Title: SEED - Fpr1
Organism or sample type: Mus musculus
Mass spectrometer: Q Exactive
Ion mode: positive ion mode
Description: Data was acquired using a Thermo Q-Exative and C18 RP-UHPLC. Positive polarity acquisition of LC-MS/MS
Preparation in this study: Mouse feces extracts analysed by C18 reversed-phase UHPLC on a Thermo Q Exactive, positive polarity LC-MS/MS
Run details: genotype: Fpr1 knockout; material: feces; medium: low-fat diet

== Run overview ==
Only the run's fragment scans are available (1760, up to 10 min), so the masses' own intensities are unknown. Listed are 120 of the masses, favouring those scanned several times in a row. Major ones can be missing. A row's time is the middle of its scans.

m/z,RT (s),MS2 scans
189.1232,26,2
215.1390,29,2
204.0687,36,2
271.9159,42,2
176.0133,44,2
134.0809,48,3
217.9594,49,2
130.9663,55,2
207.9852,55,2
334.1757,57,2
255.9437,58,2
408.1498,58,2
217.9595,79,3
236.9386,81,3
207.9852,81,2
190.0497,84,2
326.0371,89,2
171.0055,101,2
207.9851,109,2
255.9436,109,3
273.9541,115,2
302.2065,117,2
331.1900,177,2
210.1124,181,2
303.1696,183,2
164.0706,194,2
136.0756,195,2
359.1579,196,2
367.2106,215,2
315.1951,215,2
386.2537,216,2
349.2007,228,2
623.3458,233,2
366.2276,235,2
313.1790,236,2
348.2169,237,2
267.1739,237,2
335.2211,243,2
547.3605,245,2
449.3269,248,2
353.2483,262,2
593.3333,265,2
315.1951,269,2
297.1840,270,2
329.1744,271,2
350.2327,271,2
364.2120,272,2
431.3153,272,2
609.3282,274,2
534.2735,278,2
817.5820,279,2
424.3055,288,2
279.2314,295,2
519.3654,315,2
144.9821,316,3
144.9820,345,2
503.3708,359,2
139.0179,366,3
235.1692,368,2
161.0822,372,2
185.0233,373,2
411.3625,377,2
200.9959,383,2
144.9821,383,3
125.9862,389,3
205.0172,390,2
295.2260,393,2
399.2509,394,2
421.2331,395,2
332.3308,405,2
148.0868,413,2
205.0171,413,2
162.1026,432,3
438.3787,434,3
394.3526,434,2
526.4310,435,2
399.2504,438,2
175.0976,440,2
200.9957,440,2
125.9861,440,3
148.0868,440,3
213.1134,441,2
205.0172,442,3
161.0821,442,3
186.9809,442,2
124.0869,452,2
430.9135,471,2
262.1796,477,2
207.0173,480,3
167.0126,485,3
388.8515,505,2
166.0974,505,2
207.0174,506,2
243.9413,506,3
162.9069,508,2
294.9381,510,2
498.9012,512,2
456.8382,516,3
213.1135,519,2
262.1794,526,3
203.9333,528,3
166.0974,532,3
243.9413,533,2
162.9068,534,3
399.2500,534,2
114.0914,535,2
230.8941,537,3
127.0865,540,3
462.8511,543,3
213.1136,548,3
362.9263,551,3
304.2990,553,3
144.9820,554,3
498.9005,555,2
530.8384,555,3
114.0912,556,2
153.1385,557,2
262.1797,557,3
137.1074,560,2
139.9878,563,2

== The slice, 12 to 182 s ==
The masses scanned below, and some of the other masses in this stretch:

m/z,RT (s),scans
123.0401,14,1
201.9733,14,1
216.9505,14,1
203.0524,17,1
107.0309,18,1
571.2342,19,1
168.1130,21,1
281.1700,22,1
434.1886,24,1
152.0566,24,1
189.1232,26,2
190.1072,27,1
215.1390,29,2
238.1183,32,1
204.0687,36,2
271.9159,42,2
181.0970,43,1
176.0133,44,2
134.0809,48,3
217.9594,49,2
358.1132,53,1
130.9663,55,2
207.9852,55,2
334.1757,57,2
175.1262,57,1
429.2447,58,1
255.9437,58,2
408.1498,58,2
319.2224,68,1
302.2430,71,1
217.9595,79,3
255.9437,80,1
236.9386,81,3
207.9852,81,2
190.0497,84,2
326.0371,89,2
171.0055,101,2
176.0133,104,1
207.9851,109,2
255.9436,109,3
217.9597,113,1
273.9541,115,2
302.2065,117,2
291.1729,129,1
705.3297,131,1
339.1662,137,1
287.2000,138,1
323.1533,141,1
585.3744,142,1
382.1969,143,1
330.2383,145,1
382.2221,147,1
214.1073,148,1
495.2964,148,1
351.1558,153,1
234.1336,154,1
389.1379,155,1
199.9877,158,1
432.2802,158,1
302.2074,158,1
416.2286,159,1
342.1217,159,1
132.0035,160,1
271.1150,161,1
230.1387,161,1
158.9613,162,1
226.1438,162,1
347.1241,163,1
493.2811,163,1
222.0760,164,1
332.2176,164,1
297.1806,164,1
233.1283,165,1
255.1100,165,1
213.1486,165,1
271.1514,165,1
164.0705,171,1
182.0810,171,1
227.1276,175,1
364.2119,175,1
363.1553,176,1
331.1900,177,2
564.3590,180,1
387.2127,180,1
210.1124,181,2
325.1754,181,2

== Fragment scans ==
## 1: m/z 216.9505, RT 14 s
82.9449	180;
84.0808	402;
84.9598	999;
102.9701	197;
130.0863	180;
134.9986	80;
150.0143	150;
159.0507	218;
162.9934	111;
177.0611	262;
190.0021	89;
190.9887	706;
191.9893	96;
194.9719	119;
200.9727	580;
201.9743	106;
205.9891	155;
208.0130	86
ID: Likely inorganic or metal-containing ion. A better scan would help confirm this.

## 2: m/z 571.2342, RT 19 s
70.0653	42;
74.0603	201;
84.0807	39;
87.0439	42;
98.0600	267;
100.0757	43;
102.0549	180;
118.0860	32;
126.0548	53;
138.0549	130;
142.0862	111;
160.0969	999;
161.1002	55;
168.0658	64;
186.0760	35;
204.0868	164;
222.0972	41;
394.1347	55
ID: Ranked ion formulas (unconfirmed): C22H39N2O15+ 0.71. Top candidate: [M+H]+ of C22H38N2O15. If C22H39N2O15+: peaks explained: 394.1347 C15H24NO11+, 222.0972 C8H16NO6+, 204.0868 C8H14NO5+, 168.0658 C8H10NO3+, 160.0969 C7H14NO3+, 142.0862 C7H12NO2+, 138.0549 C7H8NO2+, 126.0548 C6H8NO2+, 102.0549 C4H8NO2+, 100.0757 C5H10NO+, 98.0600 C5H8NO+, 87.0439 C4H7O2+, 74.0603 C3H8NO+, 70.0653 C4H8N+. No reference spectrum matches.

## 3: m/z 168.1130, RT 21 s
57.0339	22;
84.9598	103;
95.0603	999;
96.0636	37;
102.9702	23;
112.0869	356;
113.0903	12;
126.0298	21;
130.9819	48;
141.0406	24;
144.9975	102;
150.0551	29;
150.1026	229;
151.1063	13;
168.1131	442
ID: [M+H]+ of C8H13N3O; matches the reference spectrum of CCC(=O)NCCc1c[nH]cn1.
Fragment ions:
  57.0339 C3H5O+
  95.0603 C5H7N2+ from *CCc1c[nH]cn1
  112.0869 C5H10N3+ from *NCCc1c[nH]cn1
  150.1026 C8H12N3+ (H2O lost)
  168.1131 precursor

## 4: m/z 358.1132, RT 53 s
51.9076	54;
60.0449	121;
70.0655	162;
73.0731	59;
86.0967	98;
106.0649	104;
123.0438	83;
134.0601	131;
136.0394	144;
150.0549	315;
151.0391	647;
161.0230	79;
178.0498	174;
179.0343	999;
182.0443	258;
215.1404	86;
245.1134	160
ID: The ion is C15H20NO9+. Class: Carboxylic acids and derivatives.
Fragment ions:
  60.0449 C2H6NO+
  70.0655 C4H8N+
  86.0967 C5H12N+
  106.0649 C7H8N+
  123.0438 C7H7O2+
  134.0601 C8H8NO+
  136.0394 C7H6NO2+
  150.0549 C8H8NO2+
  151.0391 C8H7O3+
  161.0230 C9H5O3+
  178.0498 C9H8NO3+
  179.0343 C9H7O4+
  182.0443 C8H8NO4+

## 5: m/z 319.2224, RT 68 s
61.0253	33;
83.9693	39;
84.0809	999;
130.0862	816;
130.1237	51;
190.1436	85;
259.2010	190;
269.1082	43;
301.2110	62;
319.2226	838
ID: Ion C15H31N2O5+, likely [M+H]+ of C15H30N2O5; structure open. Class: Carboxylic acids and derivatives.
Fragment ions:
  84.0809 C5H10N+
  130.0862 C6H12NO2+
  190.1436 C9H20NO3+
  259.2010 C13H27N2O3+ (C2H4O2 lost)
  301.2110 C15H29N2O4+ (H2O lost)
  319.2226 precursor

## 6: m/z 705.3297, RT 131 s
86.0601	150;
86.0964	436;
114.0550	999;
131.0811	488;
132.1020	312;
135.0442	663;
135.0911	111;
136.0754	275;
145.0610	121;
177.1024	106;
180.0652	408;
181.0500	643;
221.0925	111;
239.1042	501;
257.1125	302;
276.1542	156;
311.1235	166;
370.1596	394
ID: Fragments with one fitting formula: 145.0610 C5H9N2O3+, 135.0911 C8H11N2+, 132.1020 C6H14NO2+, 131.0811 C5H11N2O2+, 114.0550 C5H8NO2+, 86.0964 C5H12N+, 86.0601 C4H8NO+. No confident formula. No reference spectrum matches.

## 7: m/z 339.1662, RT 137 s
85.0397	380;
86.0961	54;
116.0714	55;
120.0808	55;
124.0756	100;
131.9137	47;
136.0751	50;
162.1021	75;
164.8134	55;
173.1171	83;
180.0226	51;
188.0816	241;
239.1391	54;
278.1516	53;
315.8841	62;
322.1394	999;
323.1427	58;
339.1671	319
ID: Formula C15H22N4O5 ([M+H]+), rings plus double bonds: 7. No structure assigned.
Fragment ions:
  85.0397 C3H5N2O+
  86.0961 C5H12N+
  116.0714 C5H10NO2+
  120.0808 C8H10N+
  124.0756 C7H10NO+
  136.0751 C8H10NO+
  162.1021 C9H12N3+
  173.1171 C9H17O3+
  188.0816 C10H10N3O+
  239.1391 C12H19N2O3+
  322.1394 C15H20N3O5+ (NH3 lost)
  339.1671 precursor

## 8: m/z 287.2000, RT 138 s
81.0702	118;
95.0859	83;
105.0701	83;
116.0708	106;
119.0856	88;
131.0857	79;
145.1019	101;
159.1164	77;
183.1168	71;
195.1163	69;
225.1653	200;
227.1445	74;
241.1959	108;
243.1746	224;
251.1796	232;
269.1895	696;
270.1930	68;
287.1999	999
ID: The ion is C19H27O2+. Class: Steroids and steroid derivatives.
Fragment ions:
  81.0702 C6H9+
  95.0859 C7H11+
  105.0701 C8H9+
  119.0856 C9H11+
  131.0857 C10H11+
  145.1019 C11H13+
  159.1164 C12H15+
  183.1168 C14H15+
  241.1959 C18H25+ (CH2O2 lost)
  243.1746 C17H23O+ (C2H4O lost)
  251.1796 C19H23+ (2 H2O lost)
  269.1895 C19H25O+ (H2O lost)
  287.1999 precursor

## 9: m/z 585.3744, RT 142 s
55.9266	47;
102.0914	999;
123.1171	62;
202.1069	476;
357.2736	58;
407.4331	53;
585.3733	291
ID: Ion formula probably C30H53N2O9+.
Fragment ions:
  102.0914 C5H12NO+
  123.1171 C9H15+
  202.1069 C9H16NO4+
  357.2736 C19H37N2O4+
  585.3733 precursor
Possible structures for C30H52N2O9 [M+H]+ (probability):
  0.10 CC1(C)CC(OC(=O)CCC(=O)OC2CC(C)(C)N(CCOC(=O)CCC(=O)O)C(C)(C)C2)CC(C)(C)N1CCO (in silico)
  0.90 other

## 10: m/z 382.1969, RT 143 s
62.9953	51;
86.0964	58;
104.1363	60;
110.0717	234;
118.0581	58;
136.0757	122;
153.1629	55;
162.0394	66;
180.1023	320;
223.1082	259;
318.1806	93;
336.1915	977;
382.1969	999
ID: Ion formula probably C18H28N3O6+.
Fragment ions:
  86.0964 C5H12N+
  110.0717 C5H8N3+
  136.0757 C8H10NO+
  153.1629 C11H21+
  162.0394 C5H8NO5+
  180.1023 C10H14NO2+
  223.1082 C11H15N2O3+
  318.1806 C17H24N3O3+ (CH2O2 + H2O lost)
  336.1915 C17H26N3O4+ (CH2O2 lost)
  382.1969 precursor

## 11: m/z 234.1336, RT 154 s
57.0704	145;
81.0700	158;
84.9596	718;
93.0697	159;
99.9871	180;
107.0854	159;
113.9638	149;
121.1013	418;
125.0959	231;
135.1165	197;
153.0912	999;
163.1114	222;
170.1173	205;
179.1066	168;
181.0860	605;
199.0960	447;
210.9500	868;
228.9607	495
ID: The ion is C10H20NO5+.
Fragment ions:
  57.0704 C4H9+
  81.0700 C6H9+
  93.0697 C7H9+
  107.0854 C8H11+
  121.1013 C9H13+
  125.0959 C8H13O+
  153.0912 C9H13O2+
  170.1173 C9H16NO2+ (CH2O2 + H2O lost)
  181.0860 C10H13O3+ (2 H2O + NH3 lost)
  199.0960 C10H15O4+ (H2O + NH3 lost)

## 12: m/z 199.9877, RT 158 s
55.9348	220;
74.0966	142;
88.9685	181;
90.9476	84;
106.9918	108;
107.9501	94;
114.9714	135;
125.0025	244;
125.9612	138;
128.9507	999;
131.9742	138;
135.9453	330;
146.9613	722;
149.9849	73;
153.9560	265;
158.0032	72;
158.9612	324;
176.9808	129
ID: Likely inorganic or metal-containing ion.

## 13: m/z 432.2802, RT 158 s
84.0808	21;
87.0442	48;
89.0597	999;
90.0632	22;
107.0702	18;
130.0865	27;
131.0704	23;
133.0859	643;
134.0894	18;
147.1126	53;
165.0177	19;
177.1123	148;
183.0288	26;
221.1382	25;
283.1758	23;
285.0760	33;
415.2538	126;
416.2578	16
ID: [M+NH4]+ of C18H38O10, probably Nonaethylene glycol, OCCOCCOCCOCCOCCOCCOCCOCCOCCO. Class: Organooxygen compounds.
Fragment ions:
  87.0442 C4H7O2+
  89.0597 C4H9O2+ from *CCOCCO
  133.0859 C6H13O3+ from *CCOCCOCCO
  177.1123 C8H17O4+ from *CCOCCOCCOCCO
  415.2538 C18H39O10+ (NH3 lost)
Possible structures for C18H38O10 [M+NH4]+ (probability):
  0.87 Nonaethylene glycol, OCCOCCOCCOCCOCCOCCOCCOCCOCCO
  0.13 other

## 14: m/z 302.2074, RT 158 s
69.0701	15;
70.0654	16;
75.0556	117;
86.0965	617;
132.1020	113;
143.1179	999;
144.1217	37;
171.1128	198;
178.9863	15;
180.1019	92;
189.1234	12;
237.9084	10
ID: Ion C14H28N3O4+, likely [M+H]+ of C14H27N3O4; structure open.
Fragment ions:
  75.0556 C2H7N2O+
  86.0965 C5H12N+
  132.1020 C6H14NO2+
  143.1179 C7H15N2O+
  171.1128 C8H15N2O2+
Possible structures for C14H27N3O4 [M+H]+ (probability):
  0.17 Gly-Ile-Ile, CCC(C)C(NC(=O)C(NC(=O)CN)C(C)CC)C(=O)O
  0.05 Gly-Leu-Ile, CCC(C)C(NC(=O)C(CC(C)C)NC(=O)CN)C(=O)O
  0.04 Gly-Ile-Leu, CCC(C)C(NC(=O)CN)C(=O)NC(CC(C)C)C(=O)O
  0.74 other

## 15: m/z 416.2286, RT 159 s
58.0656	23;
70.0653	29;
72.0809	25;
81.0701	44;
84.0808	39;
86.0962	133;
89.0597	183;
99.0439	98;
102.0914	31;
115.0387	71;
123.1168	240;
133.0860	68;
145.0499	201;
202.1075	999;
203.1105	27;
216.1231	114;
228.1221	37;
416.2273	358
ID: Ion C20H34NO8+, likely [M+H]+ of C20H33NO8; structure open.
Fragment ions:
  81.0701 C6H9+
  86.0962 C5H12N+
  89.0597 C4H9O2+
  99.0439 C5H7O2+
  115.0387 C5H7O3+
  123.1168 C9H15+
  133.0860 C6H13O3+
  145.0499 C6H9O4+
  202.1075 C9H16NO4+
  216.1231 C10H18NO4+
  416.2273 precursor
Possible structures for C20H33NO8 [M+H]+ (probability):
  0.21 COC(=O)CCC(=O)OC1CC(C)(C)N(CCOC(=O)CCC(=O)O)C(C)(C)C1 (in silico)
  0.79 other

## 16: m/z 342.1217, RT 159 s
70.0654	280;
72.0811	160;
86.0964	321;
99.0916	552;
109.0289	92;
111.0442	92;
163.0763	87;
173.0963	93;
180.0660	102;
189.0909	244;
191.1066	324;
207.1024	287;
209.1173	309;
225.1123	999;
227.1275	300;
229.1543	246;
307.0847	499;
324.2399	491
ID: Losses from the precursor: H2O + NH3 to 307.0847. Fragments with one fitting formula: 111.0442 C6H7O2+, 109.0289 C6H5O2+, 99.0916 C5H11N2+, 86.0964 C5H12N+, 72.0811 C4H10N+, 70.0654 C4H8N+. Ranked ion formulas (unconfirmed): C15H21ClN3O4+ 0.11. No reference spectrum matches.

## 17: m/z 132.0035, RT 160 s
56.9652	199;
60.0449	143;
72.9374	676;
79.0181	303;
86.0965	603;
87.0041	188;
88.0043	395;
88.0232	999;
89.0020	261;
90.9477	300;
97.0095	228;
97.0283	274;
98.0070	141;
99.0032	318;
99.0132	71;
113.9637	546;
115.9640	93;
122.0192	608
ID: No confident formula. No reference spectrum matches.

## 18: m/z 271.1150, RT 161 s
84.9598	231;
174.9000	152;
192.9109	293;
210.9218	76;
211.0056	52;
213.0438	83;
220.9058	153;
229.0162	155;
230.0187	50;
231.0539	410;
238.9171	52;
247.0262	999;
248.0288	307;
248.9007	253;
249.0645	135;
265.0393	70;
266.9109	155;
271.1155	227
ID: Likely inorganic or metal-containing ion. A better scan would help confirm this.

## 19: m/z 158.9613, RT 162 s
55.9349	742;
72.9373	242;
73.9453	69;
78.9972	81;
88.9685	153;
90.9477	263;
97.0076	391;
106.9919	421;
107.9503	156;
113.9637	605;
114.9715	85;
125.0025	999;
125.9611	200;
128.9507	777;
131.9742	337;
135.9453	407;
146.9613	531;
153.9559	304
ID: Likely salt cluster ion.

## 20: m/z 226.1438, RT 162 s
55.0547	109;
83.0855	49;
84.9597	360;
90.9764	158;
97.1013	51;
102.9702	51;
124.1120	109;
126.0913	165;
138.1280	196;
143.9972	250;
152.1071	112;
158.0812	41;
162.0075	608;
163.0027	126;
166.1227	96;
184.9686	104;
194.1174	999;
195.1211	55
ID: Ion C12H20NO3+, likely [M+H]+ of C12H19NO3; structure open.
Fragment ions:
  55.0547 C4H7+
  83.0855 C6H11+
  97.1013 C7H13+
  124.1120 C8H14N+
  126.0913 C7H12NO+
  138.1280 C9H16N+ (C3H4O3 lost)
  152.1071 C9H14NO+ (C3H6O2 lost)
  158.0812 C7H12NO3+ (C5H8 lost)
  166.1227 C10H16NO+ (C2H4O2 lost)
  194.1174 C11H16NO2+ (CH4O lost)

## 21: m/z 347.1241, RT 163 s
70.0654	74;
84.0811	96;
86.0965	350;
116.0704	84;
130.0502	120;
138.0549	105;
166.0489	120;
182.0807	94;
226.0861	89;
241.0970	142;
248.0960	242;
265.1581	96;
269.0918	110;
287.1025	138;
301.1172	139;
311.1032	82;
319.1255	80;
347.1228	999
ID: Ion formula probably C17H19N2O6+. A better scan would help confirm this.
Fragment ions:
  70.0654 C4H8N+
  84.0811 C5H10N+
  86.0965 C5H12N+
  116.0704 C5H10NO2+
  130.0502 C5H8NO3+
  138.0549 C7H8NO2+
  182.0807 C9H12NO3+
  226.0861 C14H12NO2+
  241.0970 C14H13N2O2+
  269.0918 C15H13N2O3+ (C2H6O3 lost)
  287.1025 C15H15N2O4+ (C2H4O2 lost)
  301.1172 C16H17N2O4+ (CH2O2 lost)
  311.1032 C17H15N2O4+ (2 H2O lost)
  347.1228 precursor

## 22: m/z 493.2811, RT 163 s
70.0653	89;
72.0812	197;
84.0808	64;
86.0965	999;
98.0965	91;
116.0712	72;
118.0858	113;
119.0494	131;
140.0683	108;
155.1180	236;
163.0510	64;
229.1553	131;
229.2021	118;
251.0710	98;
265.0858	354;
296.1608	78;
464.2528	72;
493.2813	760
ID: Tentatively O=C1C2c3cc(ccc3OC2c2ccc(O)cc2)C2CC(O)=NCCCN1CCCCNCCCN2 or a related isomer (C28H36N4O4, [M+H]+). A better scan would help confirm this.
Fragment ions:
  70.0653 C4H8N+
  72.0812 C4H10N+
  84.0808 C5H10N+
  86.0965 C5H12N+
  98.0965 C6H12N+
  116.0712 C5H10NO2+
  118.0858 C5H12NO2+
  119.0494 C8H7O+
  155.1180 C8H15N2O+
  163.0510 C8H7N2O2+
  229.1553 C11H21N2O3+
  229.2021 C11H25N4O+
  251.0710 C16H11O3+
  265.0858 C17H13O3+
  296.1608 C14H22N3O4+
  464.2528 C27H34N3O4+ (CH3N lost)
  493.2813 precursor
Possible structures for C28H36N4O4 [M+H]+ (probability):
  0.30 O=C1C2c3cc(ccc3OC2c2ccc(O)cc2)C2CC(O)=NCCCN1CCCCNCCCN2
  0.07 O=C1CC2NCCCCNCCCN(CCCN1)C(=O)C1c3cc2ccc3OC1c1ccc(O)cc1
  0.06 O=C1CC2NCCCNCCCCN(CCCN1)C(=O)C=Cc1ccc(O)c(c1)Oc1ccc2cc1
  0.05 O=C1CC2NCCCNCCCCN(CCCN1)C(=O)C1c3c(cccc32)OC1c1ccc(O)cc1
  0.52 other

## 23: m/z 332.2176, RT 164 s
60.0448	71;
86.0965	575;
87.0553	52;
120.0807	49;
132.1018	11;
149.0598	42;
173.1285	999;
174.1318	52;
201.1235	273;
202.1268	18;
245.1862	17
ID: Ion C15H30N3O5+, likely [M+H]+ of C15H29N3O5; structure open. Class: Carboxylic acids and derivatives.
Fragment ions:
  60.0448 C2H6NO+
  86.0965 C5H12N+
  87.0553 C3H7N2O+
  120.0807 C8H10N+
  149.0598 C9H9O2+
  173.1285 C8H17N2O2+
  201.1235 C9H17N2O3+
Possible structures for C15H29N3O5 [M+H]+ (probability):
  0.16 Ser-Ile-Ile, CCC(C)C(NC(=O)C(NC(=O)C(N)CO)C(C)CC)C(=O)O
  0.10 Ser-Ile-Leu, CCC(C)C(NC(=O)C(N)CO)C(=O)NC(CC(C)C)C(=O)O
  0.04 Ser-Leu-Leu, CC(C)CC(NC(=O)C(CC(C)C)NC(=O)C(N)CO)C(=O)O
  0.04 Ser-Leu-Ile, CCC(C)C(NC(=O)C(CC(C)C)NC(=O)C(N)CO)C(=O)O
  0.66 other

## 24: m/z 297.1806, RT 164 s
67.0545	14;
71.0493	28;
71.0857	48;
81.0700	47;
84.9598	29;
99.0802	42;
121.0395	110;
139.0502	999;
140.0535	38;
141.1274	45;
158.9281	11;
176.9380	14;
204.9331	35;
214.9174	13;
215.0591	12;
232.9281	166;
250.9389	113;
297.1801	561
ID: Likely inorganic or metal-containing ion. A better scan would help confirm this.

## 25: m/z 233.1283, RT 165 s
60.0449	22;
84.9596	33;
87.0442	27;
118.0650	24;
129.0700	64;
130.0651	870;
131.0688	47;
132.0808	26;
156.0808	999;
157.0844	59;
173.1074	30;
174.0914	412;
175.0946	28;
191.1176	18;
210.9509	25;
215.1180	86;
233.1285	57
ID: Tentatively N-acetyl-l-tryptophanol, CC(=O)NC(CO)Cc1c[nH]c2ccccc12 (C13H16N2O2, [M+H]+). Class: Indoles and derivatives.
Fragment ions:
  129.0700 C10H9+
  130.0651 C9H8N+
  156.0808 C11H10N+ (C2H7NO2 lost)
  174.0914 C11H12NO+ (C2H5NO lost)
  215.1180 C13H15N2O+ (H2O lost)
  233.1285 precursor
Possible structures for C13H16N2O2 [M+H]+ (probability):
  0.62 N-acetyl-l-tryptophanol, CC(=O)NC(CO)Cc1c[nH]c2ccccc12
  0.38 other

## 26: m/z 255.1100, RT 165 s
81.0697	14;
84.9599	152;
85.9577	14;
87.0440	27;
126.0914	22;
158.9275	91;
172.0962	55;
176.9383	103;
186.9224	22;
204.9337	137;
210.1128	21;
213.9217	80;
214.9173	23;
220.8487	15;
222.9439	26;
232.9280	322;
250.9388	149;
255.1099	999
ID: Appears at about the same time as scan 25, and the two masses fit one molecule, C13H16N2O2, as [M+H]+ there and [M+Na]+ here. So this ion is probably C13H16N2NaO2+.

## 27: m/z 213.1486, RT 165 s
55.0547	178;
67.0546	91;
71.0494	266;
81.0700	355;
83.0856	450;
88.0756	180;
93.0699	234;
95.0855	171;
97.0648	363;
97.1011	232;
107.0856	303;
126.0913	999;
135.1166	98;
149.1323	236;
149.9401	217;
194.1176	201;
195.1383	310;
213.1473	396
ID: The ion is C12H21O3+.
Fragment ions:
  55.0547 C4H7+
  67.0546 C5H7+
  71.0494 C4H7O+
  81.0700 C6H9+
  83.0856 C6H11+
  93.0699 C7H9+
  95.0855 C7H11+
  97.0648 C6H9O+
  97.1011 C7H13+
  107.0856 C8H11+
  135.1166 C10H15+ (C2H6O3 lost)
  149.1323 C11H17+ (CH2O2 + H2O lost)
  195.1383 C12H19O2+ (H2O lost)
  213.1473 precursor

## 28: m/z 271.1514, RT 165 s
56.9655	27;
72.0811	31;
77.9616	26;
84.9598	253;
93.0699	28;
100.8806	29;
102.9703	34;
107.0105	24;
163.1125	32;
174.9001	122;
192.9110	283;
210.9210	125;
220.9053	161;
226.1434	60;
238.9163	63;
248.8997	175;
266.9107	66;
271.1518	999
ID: Likely inorganic or metal-containing ion.

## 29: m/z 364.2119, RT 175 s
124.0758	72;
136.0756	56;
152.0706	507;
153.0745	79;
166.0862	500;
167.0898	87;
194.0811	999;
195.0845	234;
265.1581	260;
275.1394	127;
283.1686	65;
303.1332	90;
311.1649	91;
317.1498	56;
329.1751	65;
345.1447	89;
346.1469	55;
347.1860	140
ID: Ion C20H30NO5+, likely [M+H]+ of C20H29NO5; structure open.
Fragment ions:
  124.0758 C7H10NO+
  136.0756 C8H10NO+
  152.0706 C8H10NO2+
  166.0862 C9H12NO2+
  194.0811 C10H12NO3+
  265.1581 C19H21O+
  283.1686 C19H23O2+
  311.1649 C20H23O3+ (2 H2O + NH3 lost)
  329.1751 C20H25O4+ (H2O + NH3 lost)
  347.1860 C20H27O5+ (NH3 lost)

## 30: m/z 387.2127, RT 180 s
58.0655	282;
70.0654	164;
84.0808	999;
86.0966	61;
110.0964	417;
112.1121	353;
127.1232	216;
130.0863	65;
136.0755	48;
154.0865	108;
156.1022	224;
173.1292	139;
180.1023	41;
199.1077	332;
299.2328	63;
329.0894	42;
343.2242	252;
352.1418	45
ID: Losses from the precursor: CO2 to 343.2242. Ranked ion formulas (unconfirmed): C18H31N2O7+ 0.56. Top candidate: [M+H]+ of C18H30N2O7. If C18H31N2O7+: assigned ions: 343.2242 C17H31N2O5+, 299.2328 C16H31N2O3+, 199.1077 C9H15N2O3+, 180.1023 C10H14NO2+, 173.1292 C8H17N2O2+, 156.1022 C8H14NO2+, 154.0865 C8H12NO2+, 136.0755 C8H10NO+, 130.0863 C6H12NO2+, 127.1232 C7H15N2+, 112.1121 C7H14N+, 110.0964 C7H12N+, 86.0966 C5H12N+, 84.0808 C5H10N+, 70.0654 C4H8N+, 58.0655 C3H8N+. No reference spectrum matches.

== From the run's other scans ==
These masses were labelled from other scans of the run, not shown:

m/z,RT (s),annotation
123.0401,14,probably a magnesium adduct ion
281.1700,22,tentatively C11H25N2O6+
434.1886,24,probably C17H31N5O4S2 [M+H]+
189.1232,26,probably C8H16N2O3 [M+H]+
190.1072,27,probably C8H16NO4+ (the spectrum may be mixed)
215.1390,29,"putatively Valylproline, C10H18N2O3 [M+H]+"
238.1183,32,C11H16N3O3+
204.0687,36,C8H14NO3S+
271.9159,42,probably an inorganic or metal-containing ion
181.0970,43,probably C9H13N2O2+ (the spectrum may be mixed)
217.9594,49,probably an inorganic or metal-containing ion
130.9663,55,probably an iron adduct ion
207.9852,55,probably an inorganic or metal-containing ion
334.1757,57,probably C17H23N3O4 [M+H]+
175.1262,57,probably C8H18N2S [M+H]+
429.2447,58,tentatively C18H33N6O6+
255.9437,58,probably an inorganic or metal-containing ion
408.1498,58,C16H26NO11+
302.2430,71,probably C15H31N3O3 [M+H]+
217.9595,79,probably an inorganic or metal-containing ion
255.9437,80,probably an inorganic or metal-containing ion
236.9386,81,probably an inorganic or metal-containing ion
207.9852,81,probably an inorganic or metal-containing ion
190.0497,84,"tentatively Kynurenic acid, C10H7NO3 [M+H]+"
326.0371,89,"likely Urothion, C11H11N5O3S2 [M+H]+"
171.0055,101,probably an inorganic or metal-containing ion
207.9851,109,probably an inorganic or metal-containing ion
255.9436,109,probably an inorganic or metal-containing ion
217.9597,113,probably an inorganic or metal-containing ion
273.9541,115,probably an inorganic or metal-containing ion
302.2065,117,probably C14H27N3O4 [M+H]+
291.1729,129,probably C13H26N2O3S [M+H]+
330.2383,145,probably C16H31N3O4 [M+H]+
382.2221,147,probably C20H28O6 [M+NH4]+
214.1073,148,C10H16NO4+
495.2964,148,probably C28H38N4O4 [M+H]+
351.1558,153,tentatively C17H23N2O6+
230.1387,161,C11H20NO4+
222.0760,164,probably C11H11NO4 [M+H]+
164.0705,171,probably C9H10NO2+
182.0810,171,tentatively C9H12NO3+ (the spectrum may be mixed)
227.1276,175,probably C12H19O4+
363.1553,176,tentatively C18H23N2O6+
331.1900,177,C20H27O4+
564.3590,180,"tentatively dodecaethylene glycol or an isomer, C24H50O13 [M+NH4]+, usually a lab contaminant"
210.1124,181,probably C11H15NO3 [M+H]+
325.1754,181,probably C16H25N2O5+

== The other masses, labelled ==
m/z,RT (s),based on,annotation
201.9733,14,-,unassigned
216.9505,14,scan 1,probably an inorganic or metal-containing ion
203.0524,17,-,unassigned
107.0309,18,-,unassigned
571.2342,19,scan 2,unassigned
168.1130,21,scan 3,"putatively CCC(=O)NCCc1c[nH]cn1, C8H13N3O [M+H]+"
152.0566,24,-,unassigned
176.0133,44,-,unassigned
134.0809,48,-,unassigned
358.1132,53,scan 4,C15H20NO9+
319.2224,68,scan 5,probably C15H30N2O5 [M+H]+
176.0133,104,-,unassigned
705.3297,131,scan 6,unassigned
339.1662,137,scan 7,probably C15H22N4O5 [M+H]+
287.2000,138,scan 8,C19H27O2+
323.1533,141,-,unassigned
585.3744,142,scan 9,tentatively C30H53N2O9+
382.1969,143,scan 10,tentatively C18H28N3O6+
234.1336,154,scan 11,C10H20NO5+
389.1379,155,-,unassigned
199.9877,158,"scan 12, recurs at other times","probably an inorganic or metal-containing ion (perhaps background, or a peak's tail)"
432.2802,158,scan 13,"likely Nonaethylene glycol, C18H38O10 [M+NH4]+, usually a lab contaminant"
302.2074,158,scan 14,probably C14H27N3O4 [M+H]+
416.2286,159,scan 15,probably C20H33NO8 [M+H]+
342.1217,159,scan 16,unassigned
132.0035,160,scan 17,unassigned
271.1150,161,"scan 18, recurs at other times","probably an inorganic or metal-containing ion (perhaps background, or a peak's tail)"
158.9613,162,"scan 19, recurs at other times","probably a salt cluster ion (perhaps background, or a peak's tail)"
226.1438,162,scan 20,probably C12H19NO3 [M+H]+
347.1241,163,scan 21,tentatively C17H19N2O6+
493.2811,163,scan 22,"tentatively O=C1C2c3cc(ccc3OC2c2ccc(O)cc2)C2CC(O)=NCCCN1CCCCNCCCN2 or an isomer, C28H36N4O4 [M+H]+"
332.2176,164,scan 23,probably C15H29N3O5 [M+H]+
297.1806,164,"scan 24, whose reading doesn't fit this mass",unassigned
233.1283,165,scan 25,"tentatively N-acetyl-l-tryptophanol, C13H16N2O2 [M+H]+"
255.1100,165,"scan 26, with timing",probably [M+Na]+ of the molecule that gives 233.1283 (tentatively N-acetyl-l-tryptophanol)
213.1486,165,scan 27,C12H21O3+
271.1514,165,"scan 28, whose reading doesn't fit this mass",unassigned
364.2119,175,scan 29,probably C20H29NO5 [M+H]+
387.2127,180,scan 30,unassigned

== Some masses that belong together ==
- At 165 s, 2 masses probably come from one molecule, tentatively N-acetyl-l-tryptophanol (C13H16N2O2): 233.1283 [M+H]+ and 255.1100 [M+Na]+.